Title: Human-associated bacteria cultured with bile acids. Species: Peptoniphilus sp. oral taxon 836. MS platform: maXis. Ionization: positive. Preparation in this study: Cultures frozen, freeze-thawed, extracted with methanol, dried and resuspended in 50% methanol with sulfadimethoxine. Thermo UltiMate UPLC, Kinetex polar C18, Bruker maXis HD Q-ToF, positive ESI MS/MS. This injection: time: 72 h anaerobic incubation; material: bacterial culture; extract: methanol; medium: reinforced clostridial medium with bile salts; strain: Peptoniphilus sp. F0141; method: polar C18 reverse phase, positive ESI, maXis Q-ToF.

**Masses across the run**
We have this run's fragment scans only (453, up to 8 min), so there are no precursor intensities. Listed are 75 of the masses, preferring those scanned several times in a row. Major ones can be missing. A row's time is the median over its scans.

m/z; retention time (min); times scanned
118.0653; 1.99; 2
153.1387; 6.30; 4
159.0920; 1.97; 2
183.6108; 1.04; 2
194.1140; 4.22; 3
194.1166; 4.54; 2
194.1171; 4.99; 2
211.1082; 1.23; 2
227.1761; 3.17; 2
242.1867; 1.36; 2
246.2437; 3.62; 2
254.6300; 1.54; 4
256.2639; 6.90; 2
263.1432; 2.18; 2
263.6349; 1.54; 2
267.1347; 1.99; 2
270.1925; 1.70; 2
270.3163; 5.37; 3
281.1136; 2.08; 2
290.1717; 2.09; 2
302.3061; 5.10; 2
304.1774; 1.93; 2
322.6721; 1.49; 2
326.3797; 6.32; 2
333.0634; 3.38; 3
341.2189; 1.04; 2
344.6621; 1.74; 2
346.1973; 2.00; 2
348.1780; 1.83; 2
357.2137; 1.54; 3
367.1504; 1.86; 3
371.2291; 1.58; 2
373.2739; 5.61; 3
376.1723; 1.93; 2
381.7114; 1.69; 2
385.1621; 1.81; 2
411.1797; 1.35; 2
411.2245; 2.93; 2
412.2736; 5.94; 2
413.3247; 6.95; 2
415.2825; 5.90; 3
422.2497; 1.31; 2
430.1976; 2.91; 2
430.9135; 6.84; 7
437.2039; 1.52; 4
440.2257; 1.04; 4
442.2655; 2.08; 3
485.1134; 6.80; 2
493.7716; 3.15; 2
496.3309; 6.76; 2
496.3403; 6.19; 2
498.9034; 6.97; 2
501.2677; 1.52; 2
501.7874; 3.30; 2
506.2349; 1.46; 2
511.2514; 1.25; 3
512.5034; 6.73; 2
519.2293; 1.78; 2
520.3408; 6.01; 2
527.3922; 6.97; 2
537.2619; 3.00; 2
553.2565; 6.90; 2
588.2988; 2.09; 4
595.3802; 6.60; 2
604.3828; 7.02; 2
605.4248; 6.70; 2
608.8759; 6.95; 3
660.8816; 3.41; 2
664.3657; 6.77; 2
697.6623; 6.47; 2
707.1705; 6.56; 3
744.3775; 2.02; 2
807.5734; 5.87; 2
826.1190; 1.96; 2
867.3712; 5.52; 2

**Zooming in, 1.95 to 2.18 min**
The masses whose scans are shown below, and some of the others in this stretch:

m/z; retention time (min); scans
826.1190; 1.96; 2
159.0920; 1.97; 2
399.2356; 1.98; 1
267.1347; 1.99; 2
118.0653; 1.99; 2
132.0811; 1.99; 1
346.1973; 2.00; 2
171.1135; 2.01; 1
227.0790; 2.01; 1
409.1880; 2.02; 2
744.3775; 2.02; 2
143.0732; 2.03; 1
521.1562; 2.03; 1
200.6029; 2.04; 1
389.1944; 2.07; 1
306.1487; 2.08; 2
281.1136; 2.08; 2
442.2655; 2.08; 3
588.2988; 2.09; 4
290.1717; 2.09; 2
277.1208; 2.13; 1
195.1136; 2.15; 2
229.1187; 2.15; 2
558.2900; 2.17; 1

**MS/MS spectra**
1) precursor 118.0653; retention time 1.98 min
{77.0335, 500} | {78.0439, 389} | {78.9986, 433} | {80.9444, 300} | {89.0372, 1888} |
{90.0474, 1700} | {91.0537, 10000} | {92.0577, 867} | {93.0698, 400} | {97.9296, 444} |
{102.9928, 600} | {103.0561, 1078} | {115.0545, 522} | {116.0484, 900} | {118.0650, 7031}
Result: Ion formula C8H8N+; adduct and structure open. A better scan would help confirm this. Confidence 0.98.
Annotated peaks: 90.0474 C7H6+•; 91.0537 C7H7+ (loss of HCN); 118.0650 C8H8N+ (precursor)

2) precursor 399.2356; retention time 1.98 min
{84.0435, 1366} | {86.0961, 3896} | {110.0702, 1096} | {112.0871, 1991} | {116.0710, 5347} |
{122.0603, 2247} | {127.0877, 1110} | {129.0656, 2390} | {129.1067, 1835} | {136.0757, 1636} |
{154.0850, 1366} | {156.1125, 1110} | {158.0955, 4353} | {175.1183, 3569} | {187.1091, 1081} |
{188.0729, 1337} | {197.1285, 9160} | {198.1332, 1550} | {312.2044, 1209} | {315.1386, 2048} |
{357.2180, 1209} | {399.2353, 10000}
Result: Tentatively Pyroglutamylisoleucylarginine, CCC(C)C(NC(=O)C1CCC(=O)N1)C(=O)NC(CCCN=C(N)N)C(=O)O or a related isomer (C17H30N6O5, [M+H]+). Confidence 0.58.
Chance of each structure for C17H30N6O5 [M+H]+: Pyroglutamylisoleucylarginine, CCC(C)C(NC(=O)C1CCC(=O)N1)C(=O)NC(CCCN=C(N)N)C(=O)O 14%; CC(C)CC(NC(=O)C1CCC(=O)N1)C(=O)NC(CCCN=C(N)N)C(=O)O 10%; not listed 76%
Annotated peaks: 84.0435 C4H6NO+; 86.0961 C5H12N+; 112.0871 C5H10N3+; 116.0710 C5H10NO2+; 122.0603 C7H8NO+; 129.0656 C5H9N2O2+; 136.0757 C8H10NO+; 154.0850 C6H10N4O+•; 156.1125 C7H14N3O+; 158.0955 C11H12N+; 175.1183 C6H15N4O2+; 197.1285 C10H17N2O2+; 399.2353 C17H31N6O5+ (precursor)

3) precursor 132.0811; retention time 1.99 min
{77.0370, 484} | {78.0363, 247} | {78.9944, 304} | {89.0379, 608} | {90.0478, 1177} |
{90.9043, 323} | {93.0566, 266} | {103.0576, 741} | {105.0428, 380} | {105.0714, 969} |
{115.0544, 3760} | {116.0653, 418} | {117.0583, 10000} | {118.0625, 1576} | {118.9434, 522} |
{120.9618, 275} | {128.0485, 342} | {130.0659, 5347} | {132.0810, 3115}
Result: Ion formula C9H10N+; adduct and structure open. Confidence 0.98. Class: Indoles and derivatives. A better scan would help confirm this.
Annotated peaks: 89.0379 C7H5+ (loss of C2H5N); 115.0544 C9H7+ (loss of NH3); 117.0583 C8H7N+•; 132.0810 C9H10N+ (precursor)

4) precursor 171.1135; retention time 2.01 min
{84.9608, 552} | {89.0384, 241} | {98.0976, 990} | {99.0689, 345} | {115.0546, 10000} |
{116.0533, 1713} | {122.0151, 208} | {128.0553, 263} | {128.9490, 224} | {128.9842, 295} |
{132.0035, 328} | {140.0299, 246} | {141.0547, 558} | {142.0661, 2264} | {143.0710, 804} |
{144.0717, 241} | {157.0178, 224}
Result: Tentative composition C8H15N2O2+. Some main peaks are unassigned, so the spectrum may be mixed.

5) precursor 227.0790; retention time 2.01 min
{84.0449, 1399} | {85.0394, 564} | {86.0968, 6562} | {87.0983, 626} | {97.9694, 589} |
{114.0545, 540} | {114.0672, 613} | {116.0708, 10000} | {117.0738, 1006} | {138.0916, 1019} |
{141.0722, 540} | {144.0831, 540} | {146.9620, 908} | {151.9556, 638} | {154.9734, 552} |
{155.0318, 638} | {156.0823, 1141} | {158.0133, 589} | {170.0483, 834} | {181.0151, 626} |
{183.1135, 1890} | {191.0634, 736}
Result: Likely Tryptophan, NC(Cc1c[nH]c2ccccc12)C(=O)O (C11H12N2O2, [M+Na]+). Confidence 0.73. Class: Indoles and derivatives. This ion alone may not settle the call.
Annotated peaks: 84.0449 C4H6NO+; 85.0394 C3H5N2O+; 114.0545 C5H8NO2+; 116.0708 C5H10NO2+

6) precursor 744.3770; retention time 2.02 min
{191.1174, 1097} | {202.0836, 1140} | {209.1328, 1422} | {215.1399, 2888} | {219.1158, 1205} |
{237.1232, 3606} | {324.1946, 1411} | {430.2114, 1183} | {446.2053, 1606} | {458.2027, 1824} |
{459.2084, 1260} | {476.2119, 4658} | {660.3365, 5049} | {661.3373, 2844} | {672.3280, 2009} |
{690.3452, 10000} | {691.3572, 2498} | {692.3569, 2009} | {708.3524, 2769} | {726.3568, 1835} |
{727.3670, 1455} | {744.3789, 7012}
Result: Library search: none. Formula: undetermined. Precursor loses 3 H2O to 690.3452.

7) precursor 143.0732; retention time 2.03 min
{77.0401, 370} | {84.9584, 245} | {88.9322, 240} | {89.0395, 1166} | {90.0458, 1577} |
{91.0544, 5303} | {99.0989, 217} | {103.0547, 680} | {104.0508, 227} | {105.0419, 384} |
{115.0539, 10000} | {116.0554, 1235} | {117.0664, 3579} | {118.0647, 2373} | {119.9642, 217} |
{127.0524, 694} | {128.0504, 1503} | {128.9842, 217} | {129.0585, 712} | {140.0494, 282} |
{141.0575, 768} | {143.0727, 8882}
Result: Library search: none. Formula: undetermined. Small ions: 128.0504 C9H6N+, 115.0539 C9H7+, 103.0547 C8H7+, 89.0395 C7H5+.

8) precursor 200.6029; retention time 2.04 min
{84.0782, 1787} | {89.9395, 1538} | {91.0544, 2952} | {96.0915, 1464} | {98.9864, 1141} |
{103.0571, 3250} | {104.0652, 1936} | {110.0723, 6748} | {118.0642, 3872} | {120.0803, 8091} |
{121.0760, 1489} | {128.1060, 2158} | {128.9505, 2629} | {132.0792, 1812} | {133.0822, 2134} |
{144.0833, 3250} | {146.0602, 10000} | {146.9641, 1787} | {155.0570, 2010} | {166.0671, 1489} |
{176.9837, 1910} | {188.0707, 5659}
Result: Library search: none. Formula: undetermined.

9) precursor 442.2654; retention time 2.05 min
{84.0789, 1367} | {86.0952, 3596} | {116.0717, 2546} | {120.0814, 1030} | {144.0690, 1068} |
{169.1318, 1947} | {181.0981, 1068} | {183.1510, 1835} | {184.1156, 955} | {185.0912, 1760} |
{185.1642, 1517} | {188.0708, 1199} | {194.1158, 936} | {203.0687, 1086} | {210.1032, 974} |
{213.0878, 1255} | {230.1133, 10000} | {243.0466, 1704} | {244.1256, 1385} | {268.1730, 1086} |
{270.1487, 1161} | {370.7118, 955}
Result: C20H36N5O6+; most likely C20H35N5O6 as [M+H]+. No structure assigned. A better scan would help confirm this. Confidence 0.80.
Annotated peaks: 120.0814 C8H10N+; 144.0690 C9H8N2+•; 181.0981 C9H13N2O2+; 185.0912 C8H13N2O3+; 185.1642 C10H21N2O+; 188.0708 C11H10NO2+; 203.0687 C10H9N3O2+•; 210.1032 C13H12N3+; 213.0878 C9H13N2O4+; 230.1133 C9H16N3O4+; 244.1256 C5H18N5O6+; 270.1487 C17H20NO2+

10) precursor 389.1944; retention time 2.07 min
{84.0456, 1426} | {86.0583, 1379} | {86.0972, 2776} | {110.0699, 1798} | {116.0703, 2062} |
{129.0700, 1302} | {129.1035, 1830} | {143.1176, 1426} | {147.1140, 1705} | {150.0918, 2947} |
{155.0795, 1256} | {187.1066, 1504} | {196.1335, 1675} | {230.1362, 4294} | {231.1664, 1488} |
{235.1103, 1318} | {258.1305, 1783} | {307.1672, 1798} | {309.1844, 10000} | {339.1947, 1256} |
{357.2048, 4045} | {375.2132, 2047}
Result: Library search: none. Formula: undetermined. Small ions: 150.0918 C9H12NO+, 129.0700 C10H9+, 116.0703 C5H10NO2+, 86.0972 C5H12N+.

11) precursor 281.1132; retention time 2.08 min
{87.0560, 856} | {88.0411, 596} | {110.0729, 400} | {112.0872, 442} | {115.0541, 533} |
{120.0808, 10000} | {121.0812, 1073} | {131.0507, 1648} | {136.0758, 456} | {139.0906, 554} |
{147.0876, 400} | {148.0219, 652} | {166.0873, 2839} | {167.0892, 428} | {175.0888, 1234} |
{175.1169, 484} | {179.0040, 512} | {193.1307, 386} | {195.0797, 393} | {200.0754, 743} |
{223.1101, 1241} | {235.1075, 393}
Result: Tentatively Asp-Phe, NC(CC(=O)O)C(=O)NC(Cc1ccccc1)C(=O)O or a related isomer (C13H16N2O5, [M+H]+). Confidence 0.58. Class: Carboxylic acids and derivatives.
Annotated peaks: 87.0560 C3H7N2O+; 115.0541 C9H7+; 120.0808 C8H10N+; 136.0758 C8H10NO+

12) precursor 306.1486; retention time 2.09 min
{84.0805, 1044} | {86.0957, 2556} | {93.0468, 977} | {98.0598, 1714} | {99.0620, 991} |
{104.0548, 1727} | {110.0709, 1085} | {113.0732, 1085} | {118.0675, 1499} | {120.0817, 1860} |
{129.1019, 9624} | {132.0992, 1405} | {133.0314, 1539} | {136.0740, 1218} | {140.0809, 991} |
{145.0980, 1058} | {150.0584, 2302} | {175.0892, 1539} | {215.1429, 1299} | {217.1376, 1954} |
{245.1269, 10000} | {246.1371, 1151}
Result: Tentative composition C12H24N3O4S+. Confidence 0.58. Class: Carboxylic acids and derivatives.
Chance of each structure for C12H23N3O4S [M+H]+: CCC(NC(=O)C(C)N)C(=O)NC(CCSC)C(=O)O (in silico) 5%; Gly-Val-Met, CSCCC(NC(=O)C(NC(=O)CN)C(C)C)C(=O)O 4%; CSCCC(NC(=O)C(CC(C)C)NC(N)=O)C(=O)O 3%; not listed 88%
Annotated peaks: 84.0805 C5H10N+; 86.0957 C5H12N+; 98.0598 C5H8NO+; 110.0709 C5H8N3+; 118.0675 C5H12NS+; 120.0817 C8H10N+; 129.1019 C6H13N2O+; 133.0314 C5H9O2S+; 140.0809 C6H10N3O+; 145.0980 C6H13N2O2+; 150.0584 C5H12NO2S+; 175.0892 C7H15N2OS+; 217.1376 C10H21N2OS+ (loss of C2H3NO3)

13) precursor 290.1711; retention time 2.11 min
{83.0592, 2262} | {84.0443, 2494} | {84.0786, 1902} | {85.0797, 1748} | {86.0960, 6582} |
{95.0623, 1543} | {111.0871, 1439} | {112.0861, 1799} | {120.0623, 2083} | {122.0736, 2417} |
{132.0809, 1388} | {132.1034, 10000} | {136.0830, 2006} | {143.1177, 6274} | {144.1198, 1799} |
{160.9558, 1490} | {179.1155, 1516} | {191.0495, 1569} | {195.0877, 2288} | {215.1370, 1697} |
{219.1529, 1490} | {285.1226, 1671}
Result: Ion formula C12H24N3O5+; adduct and structure open. A better scan would help confirm this.

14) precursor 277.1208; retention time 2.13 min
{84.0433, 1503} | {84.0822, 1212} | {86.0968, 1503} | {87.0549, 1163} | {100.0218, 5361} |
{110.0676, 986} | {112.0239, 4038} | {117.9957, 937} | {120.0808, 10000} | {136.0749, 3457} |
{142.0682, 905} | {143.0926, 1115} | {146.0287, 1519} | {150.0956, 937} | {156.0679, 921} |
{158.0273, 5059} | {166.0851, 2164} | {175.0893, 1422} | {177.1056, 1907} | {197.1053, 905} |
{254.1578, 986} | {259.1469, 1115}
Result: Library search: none. Formula: undetermined. Small ions: 120.0808 C8H10N+, 87.0549 C3H7N2O+, 86.0968 C5H12N+.

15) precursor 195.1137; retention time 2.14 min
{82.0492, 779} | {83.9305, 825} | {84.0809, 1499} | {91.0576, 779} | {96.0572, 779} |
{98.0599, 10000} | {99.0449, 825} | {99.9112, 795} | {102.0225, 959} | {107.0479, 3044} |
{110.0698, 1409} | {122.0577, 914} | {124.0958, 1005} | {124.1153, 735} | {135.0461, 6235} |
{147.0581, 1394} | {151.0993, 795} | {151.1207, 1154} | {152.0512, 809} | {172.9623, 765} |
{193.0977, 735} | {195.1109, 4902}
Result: Ion formula C10H15N2O2+; adduct and structure open. A better scan would help confirm this.

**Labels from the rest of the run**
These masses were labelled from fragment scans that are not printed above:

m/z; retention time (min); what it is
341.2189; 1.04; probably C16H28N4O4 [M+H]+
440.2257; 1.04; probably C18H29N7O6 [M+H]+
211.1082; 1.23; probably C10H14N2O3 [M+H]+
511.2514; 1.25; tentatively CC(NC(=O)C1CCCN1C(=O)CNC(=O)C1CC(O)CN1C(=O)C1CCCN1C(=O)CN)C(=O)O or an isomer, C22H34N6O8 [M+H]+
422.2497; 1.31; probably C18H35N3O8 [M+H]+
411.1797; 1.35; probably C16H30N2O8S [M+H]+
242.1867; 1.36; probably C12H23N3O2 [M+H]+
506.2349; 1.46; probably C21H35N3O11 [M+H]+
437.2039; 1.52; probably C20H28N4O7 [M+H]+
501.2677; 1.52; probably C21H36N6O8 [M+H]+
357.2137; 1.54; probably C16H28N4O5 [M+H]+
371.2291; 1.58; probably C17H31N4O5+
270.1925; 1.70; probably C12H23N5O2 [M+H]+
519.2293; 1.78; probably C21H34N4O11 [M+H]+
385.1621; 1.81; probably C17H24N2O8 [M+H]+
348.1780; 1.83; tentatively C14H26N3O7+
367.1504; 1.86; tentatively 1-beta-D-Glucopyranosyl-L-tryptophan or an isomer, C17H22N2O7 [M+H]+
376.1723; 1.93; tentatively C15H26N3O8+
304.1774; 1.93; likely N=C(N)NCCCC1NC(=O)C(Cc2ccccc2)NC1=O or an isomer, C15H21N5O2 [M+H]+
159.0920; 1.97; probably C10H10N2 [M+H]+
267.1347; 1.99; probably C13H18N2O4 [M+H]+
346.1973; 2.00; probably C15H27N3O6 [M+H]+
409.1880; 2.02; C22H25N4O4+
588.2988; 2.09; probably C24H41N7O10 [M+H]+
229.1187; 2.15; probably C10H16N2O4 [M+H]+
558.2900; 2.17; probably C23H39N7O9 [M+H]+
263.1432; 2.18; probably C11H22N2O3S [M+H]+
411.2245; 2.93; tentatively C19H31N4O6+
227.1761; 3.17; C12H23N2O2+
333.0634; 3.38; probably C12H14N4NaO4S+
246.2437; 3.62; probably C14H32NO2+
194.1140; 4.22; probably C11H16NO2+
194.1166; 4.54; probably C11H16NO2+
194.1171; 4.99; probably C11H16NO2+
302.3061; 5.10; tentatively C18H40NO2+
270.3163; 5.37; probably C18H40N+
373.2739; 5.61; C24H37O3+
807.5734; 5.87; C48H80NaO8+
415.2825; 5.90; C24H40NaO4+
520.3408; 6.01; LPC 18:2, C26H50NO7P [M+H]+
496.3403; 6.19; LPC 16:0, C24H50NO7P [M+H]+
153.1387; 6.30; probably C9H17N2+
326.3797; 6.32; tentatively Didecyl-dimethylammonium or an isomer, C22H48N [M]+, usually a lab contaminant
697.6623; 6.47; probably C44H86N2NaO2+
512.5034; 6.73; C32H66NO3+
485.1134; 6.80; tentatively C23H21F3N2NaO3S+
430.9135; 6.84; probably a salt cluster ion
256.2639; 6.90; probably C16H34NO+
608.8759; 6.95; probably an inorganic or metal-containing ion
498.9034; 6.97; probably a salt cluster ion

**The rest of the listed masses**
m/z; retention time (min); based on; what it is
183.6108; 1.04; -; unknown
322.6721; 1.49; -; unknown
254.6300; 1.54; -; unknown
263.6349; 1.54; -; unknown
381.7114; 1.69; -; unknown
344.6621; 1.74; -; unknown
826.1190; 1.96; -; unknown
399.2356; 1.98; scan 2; tentatively Pyroglutamylisoleucylarginine or an isomer, C17H30N6O5 [M+H]+
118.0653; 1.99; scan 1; probably C8H8N+
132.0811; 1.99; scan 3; probably C9H10N+
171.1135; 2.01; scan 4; tentatively C8H15N2O2+ (the spectrum may be mixed)
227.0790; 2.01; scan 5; likely Tryptophan, C11H12N2O2 [M+Na]+
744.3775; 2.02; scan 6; unknown
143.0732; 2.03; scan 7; unknown
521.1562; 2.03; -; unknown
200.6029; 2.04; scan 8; unknown
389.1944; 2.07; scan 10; unknown
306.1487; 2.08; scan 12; tentatively C12H24N3O4S+
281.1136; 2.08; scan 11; tentatively Asp-Phe or an isomer, C13H16N2O5 [M+H]+
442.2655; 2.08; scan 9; probably C20H35N5O6 [M+H]+
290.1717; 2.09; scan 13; probably C12H24N3O5+
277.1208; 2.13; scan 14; unknown
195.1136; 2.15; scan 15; probably C10H15N2O2+
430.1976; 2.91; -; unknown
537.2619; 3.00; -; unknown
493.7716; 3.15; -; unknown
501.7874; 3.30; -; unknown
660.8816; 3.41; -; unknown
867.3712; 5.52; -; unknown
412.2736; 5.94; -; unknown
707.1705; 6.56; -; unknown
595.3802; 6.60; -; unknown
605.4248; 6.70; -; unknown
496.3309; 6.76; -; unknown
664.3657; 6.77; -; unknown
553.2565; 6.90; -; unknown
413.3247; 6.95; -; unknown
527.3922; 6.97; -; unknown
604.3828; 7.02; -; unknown